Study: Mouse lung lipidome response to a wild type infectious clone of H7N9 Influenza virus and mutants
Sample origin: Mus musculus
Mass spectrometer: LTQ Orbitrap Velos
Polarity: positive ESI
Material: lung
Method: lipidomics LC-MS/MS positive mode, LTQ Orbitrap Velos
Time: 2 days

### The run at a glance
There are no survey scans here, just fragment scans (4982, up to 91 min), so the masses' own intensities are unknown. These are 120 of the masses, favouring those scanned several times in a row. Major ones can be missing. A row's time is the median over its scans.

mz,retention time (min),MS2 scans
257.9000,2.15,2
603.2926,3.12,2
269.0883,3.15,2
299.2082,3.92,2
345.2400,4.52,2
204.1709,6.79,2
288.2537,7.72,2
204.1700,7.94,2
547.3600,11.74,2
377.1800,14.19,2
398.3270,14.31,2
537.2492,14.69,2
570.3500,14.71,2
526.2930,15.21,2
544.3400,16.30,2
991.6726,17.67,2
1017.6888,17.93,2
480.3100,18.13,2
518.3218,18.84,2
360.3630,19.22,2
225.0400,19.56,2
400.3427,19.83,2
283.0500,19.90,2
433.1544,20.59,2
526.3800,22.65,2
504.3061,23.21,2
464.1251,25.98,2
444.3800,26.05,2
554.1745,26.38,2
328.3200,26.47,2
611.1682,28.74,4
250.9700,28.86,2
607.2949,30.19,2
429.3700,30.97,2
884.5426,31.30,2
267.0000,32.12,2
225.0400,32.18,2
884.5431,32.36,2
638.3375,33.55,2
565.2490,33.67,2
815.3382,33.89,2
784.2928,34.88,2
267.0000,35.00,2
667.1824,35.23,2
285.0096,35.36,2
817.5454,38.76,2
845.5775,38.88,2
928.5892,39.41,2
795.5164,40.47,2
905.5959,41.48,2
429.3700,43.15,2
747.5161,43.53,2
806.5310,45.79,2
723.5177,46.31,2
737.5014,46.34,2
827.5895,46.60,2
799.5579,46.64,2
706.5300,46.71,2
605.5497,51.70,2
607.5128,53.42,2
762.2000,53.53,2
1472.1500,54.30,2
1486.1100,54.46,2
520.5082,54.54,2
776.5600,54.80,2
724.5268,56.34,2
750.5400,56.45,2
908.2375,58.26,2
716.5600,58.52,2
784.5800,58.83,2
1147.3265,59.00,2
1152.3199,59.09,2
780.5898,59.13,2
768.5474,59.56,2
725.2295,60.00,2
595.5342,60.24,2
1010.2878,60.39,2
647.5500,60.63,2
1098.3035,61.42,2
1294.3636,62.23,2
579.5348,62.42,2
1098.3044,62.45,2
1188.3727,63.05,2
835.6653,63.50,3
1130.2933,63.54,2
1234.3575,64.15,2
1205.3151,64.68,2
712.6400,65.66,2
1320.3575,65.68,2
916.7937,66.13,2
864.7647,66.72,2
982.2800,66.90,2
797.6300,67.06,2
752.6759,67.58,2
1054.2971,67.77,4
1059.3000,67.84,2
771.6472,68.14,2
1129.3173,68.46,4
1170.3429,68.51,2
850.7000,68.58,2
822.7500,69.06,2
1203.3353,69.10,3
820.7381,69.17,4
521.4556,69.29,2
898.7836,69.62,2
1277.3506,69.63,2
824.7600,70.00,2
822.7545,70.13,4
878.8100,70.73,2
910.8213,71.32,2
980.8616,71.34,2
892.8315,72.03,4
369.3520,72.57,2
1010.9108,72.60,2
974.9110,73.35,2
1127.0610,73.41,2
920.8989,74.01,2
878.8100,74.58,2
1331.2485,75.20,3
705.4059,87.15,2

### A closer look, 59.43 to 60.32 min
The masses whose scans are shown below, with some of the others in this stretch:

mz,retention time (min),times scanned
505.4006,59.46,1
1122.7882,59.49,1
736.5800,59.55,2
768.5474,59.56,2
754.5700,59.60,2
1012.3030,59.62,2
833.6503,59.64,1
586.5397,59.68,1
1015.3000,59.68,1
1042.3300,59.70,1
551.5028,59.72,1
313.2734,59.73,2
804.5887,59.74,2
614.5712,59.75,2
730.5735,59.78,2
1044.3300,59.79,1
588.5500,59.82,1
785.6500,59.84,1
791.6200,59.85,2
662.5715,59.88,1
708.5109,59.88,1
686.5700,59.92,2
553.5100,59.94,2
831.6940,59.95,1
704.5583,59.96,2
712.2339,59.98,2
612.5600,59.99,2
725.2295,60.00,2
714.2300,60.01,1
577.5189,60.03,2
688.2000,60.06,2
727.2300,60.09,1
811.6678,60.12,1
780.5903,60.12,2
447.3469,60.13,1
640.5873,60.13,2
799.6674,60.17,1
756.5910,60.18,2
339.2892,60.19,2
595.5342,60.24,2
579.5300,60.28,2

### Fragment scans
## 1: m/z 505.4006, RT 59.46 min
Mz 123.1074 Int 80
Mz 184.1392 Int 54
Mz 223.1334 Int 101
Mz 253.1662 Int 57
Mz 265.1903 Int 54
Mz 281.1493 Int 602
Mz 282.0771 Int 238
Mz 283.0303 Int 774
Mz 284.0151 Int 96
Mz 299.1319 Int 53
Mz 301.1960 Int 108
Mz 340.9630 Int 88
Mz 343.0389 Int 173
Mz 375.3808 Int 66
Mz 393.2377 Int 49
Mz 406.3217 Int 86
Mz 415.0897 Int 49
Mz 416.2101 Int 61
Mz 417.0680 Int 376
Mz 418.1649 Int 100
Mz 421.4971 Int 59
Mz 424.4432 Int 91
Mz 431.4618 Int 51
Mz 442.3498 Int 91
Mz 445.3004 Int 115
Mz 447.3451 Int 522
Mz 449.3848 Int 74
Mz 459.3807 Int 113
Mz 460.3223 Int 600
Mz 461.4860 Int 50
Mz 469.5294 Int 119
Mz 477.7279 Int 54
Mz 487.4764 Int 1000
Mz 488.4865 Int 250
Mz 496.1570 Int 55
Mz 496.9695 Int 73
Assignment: Best ion formula, uncertain: C30H53N2O4+. A better scan would help confirm this. Much of the strong signal is not assigned to this ion.

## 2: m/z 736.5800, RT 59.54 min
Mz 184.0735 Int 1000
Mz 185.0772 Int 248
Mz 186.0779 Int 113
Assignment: Tentatively the lipid PC O-32:0;O (C40H82NO8P, [M+H]+). Estimated probability 0.83.
Annotated peaks:
- 184.0735: C5H15NO4P+

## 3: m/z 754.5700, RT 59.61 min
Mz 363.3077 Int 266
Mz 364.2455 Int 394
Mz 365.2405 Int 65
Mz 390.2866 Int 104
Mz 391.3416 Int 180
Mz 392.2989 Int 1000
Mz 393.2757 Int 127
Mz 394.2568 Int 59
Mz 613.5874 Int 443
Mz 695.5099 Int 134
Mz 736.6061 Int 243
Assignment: Best ion formula, uncertain: C43H81NO7P+. A better scan would help confirm this.

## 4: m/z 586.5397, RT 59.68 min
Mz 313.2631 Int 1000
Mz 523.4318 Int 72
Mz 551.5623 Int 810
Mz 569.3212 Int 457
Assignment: Best ion formula, uncertain: C35H72NO5+. A better scan would help confirm this. Much of the strong signal is not assigned to this ion.

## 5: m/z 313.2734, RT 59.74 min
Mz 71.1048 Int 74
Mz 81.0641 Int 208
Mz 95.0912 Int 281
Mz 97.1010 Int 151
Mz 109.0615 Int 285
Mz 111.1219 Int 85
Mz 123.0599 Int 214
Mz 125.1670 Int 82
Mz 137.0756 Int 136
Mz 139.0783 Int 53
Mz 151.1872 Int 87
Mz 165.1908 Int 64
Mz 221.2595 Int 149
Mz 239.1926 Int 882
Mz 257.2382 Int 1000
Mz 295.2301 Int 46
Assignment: Best ion formula, uncertain: C19H37O3+. A better scan would help confirm this. Much of the strong signal is not assigned to this ion.

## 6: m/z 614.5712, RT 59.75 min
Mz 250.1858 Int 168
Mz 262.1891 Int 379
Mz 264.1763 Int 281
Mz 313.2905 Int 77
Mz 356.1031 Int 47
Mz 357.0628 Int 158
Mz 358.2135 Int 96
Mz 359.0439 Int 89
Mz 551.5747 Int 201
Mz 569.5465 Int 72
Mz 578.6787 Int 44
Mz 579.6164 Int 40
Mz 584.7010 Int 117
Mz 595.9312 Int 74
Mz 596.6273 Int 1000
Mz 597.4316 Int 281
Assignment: Best ion formula, uncertain: C37H76NO5+. Much of the strong signal is not assigned to this ion.

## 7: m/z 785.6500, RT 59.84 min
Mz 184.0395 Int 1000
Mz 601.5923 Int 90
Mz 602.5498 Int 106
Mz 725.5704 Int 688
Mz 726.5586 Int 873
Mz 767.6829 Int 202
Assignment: Tentatively the lipid SM 40:2;O2 (C45H89N2O6P, [M+H]+). A better scan would help confirm this. Estimated probability 0.59.
Annotated peaks:
- 725.5704: C42H80NO6P+•
- 602.5498: C39H72NO3+
- 601.5923: C41H77O2+ (loss of C4H13N2O4P)
- 184.0395: C11H6NO2+

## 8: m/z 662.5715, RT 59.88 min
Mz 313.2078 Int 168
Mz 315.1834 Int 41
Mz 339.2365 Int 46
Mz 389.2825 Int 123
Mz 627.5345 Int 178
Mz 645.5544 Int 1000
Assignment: Best ion formula, uncertain: C41H76NO5+.

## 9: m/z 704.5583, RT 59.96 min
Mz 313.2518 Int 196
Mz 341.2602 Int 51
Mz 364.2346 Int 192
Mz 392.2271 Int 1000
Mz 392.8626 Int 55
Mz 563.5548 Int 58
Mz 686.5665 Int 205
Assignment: Composition C39H79NO7P+; not identified further. A better scan would help confirm this. Much of the strong signal is not assigned to this ion.

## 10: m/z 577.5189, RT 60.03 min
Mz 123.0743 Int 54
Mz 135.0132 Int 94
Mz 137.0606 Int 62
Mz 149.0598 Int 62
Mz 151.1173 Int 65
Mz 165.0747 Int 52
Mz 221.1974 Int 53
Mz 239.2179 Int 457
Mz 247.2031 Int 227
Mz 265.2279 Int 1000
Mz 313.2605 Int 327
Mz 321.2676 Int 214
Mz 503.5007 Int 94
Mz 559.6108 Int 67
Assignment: Composition C37H69O4+; not identified further. A better scan would help confirm this. Much of the strong signal is not assigned to this ion.

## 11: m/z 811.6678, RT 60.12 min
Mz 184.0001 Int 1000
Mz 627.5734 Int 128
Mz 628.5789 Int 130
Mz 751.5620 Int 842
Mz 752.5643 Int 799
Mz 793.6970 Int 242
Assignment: Best ion formula, uncertain: C45H93N2NaO6P+. A better scan would help confirm this. Much of the strong signal is not assigned to this ion.

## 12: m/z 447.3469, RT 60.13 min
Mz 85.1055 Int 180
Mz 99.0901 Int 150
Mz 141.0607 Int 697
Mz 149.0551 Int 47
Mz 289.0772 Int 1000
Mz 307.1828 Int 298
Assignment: Best ion formula, uncertain: C28H47O4+. A better scan would help confirm this. Much of the strong signal is not assigned to this ion.

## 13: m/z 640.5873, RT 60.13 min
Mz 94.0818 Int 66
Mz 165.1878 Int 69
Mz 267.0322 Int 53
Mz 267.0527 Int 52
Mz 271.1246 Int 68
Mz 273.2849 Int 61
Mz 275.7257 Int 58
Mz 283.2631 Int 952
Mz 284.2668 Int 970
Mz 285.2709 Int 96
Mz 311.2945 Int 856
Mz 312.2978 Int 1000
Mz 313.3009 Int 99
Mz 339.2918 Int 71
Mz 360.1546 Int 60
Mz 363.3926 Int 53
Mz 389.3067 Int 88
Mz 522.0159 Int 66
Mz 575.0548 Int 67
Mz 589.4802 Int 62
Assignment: Composition C39H78NO5+; not identified further.

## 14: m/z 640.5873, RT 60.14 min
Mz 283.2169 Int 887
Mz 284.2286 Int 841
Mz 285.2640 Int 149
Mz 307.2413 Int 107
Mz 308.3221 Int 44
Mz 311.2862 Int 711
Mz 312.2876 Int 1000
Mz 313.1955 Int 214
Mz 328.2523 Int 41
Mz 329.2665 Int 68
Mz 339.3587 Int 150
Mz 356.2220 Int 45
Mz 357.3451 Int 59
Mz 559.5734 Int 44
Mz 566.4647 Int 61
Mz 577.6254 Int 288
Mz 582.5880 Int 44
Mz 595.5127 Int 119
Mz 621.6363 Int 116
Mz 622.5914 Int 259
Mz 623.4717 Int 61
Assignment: Best ion formula, uncertain: C39H78NO5+.

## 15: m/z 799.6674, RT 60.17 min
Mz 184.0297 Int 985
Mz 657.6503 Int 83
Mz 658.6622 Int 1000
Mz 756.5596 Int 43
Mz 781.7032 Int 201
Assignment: Best ion formula, uncertain: C46H92N2O6P+. A better scan would help confirm this.

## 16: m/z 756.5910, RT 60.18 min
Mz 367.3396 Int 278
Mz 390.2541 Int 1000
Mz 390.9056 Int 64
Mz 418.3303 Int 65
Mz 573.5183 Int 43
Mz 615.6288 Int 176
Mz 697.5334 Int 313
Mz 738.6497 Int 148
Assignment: Composition C43H83NO7P+; not identified further. Estimated probability 0.97. Likely class: Glycerophospholipids. A better scan would help confirm this.

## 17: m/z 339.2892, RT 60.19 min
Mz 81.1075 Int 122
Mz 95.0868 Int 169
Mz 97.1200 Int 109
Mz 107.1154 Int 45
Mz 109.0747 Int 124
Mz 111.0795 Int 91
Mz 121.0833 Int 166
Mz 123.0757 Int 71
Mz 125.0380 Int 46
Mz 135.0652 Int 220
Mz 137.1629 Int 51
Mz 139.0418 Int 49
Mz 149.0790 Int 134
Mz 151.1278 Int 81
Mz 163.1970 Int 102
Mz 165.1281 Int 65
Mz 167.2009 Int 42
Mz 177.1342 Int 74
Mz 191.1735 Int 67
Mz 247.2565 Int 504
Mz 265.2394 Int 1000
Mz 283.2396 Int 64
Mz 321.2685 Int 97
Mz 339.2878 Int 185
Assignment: Composition C21H39O3+; not identified further. A better scan would help confirm this. Much of the strong signal is not assigned to this ion.

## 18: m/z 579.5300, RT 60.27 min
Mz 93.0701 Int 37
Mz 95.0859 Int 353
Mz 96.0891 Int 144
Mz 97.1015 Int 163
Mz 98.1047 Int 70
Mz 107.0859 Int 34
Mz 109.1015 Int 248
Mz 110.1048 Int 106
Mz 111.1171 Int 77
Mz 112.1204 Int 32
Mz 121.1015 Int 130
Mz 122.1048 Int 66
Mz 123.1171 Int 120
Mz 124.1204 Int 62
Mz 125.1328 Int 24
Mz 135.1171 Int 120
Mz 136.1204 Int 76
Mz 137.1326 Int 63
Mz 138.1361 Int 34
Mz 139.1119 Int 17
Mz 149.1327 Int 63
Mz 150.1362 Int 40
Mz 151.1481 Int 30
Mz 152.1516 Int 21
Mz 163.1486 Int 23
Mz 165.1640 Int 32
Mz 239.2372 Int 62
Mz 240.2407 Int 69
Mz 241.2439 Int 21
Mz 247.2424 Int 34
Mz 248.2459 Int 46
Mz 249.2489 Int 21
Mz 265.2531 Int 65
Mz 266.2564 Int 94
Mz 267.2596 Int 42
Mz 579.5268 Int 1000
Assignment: Small ions: 165.1640 C12H21+, 163.1486 C12H19+, 151.1481 C11H19+, 149.1327 C11H17+, 137.1326 C10H17+, 135.1171 C10H15+, 125.1328 C9H17+, 123.1171 C9H15+, 121.1015 C9H13+, 111.1171 C8H15+, 109.1015 C8H13+, 107.0859 C8H11+, 97.1015 C7H13+, 95.0859 C7H11+, 93.0701 C7H9+.

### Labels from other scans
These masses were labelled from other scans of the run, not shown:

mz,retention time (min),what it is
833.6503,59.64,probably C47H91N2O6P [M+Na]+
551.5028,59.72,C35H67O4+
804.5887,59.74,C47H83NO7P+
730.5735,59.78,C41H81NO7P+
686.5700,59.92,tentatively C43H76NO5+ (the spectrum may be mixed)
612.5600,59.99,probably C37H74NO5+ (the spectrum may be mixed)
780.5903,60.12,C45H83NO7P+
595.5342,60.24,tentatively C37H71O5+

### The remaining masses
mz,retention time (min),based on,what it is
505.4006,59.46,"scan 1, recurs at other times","tentatively C30H53N2O4+ (the spectrum may be mixed) (perhaps background, or a peak's tail)"
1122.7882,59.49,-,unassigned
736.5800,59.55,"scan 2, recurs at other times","tentatively PC O-32:0;O, C40H82NO8P [M+H]+ (perhaps background, or a peak's tail)"
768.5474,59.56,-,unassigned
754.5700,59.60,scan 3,tentatively C43H81NO7P+
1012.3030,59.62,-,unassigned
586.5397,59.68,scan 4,tentatively C35H72NO5+ (the spectrum may be mixed)
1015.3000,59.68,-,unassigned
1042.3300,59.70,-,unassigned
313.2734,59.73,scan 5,tentatively C19H37O3+ (the spectrum may be mixed)
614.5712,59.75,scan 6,tentatively C37H76NO5+ (the spectrum may be mixed)
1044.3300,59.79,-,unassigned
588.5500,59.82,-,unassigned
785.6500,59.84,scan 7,"tentatively SM 40:2;O2, C45H89N2O6P [M+H]+"
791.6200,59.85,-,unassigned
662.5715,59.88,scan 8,tentatively C41H76NO5+
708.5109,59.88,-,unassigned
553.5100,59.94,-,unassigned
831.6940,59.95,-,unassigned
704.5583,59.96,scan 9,probably C39H79NO7P+ (the spectrum may be mixed)
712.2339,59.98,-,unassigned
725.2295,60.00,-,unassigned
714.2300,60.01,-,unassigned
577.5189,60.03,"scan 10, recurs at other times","probably C37H69O4+ (the spectrum may be mixed) (perhaps background, or a peak's tail)"
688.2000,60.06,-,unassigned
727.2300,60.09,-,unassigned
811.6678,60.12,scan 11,tentatively C45H93N2NaO6P+ (the spectrum may be mixed)
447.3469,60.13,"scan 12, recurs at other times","tentatively C28H47O4+ (the spectrum may be mixed) (perhaps background, or a peak's tail)"
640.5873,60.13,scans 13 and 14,probably C39H78NO5+
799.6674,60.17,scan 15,tentatively C46H92N2O6P+
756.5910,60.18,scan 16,probably C43H83NO7P+
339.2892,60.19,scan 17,probably C21H39O3+ (the spectrum may be mixed)
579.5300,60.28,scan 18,unassigned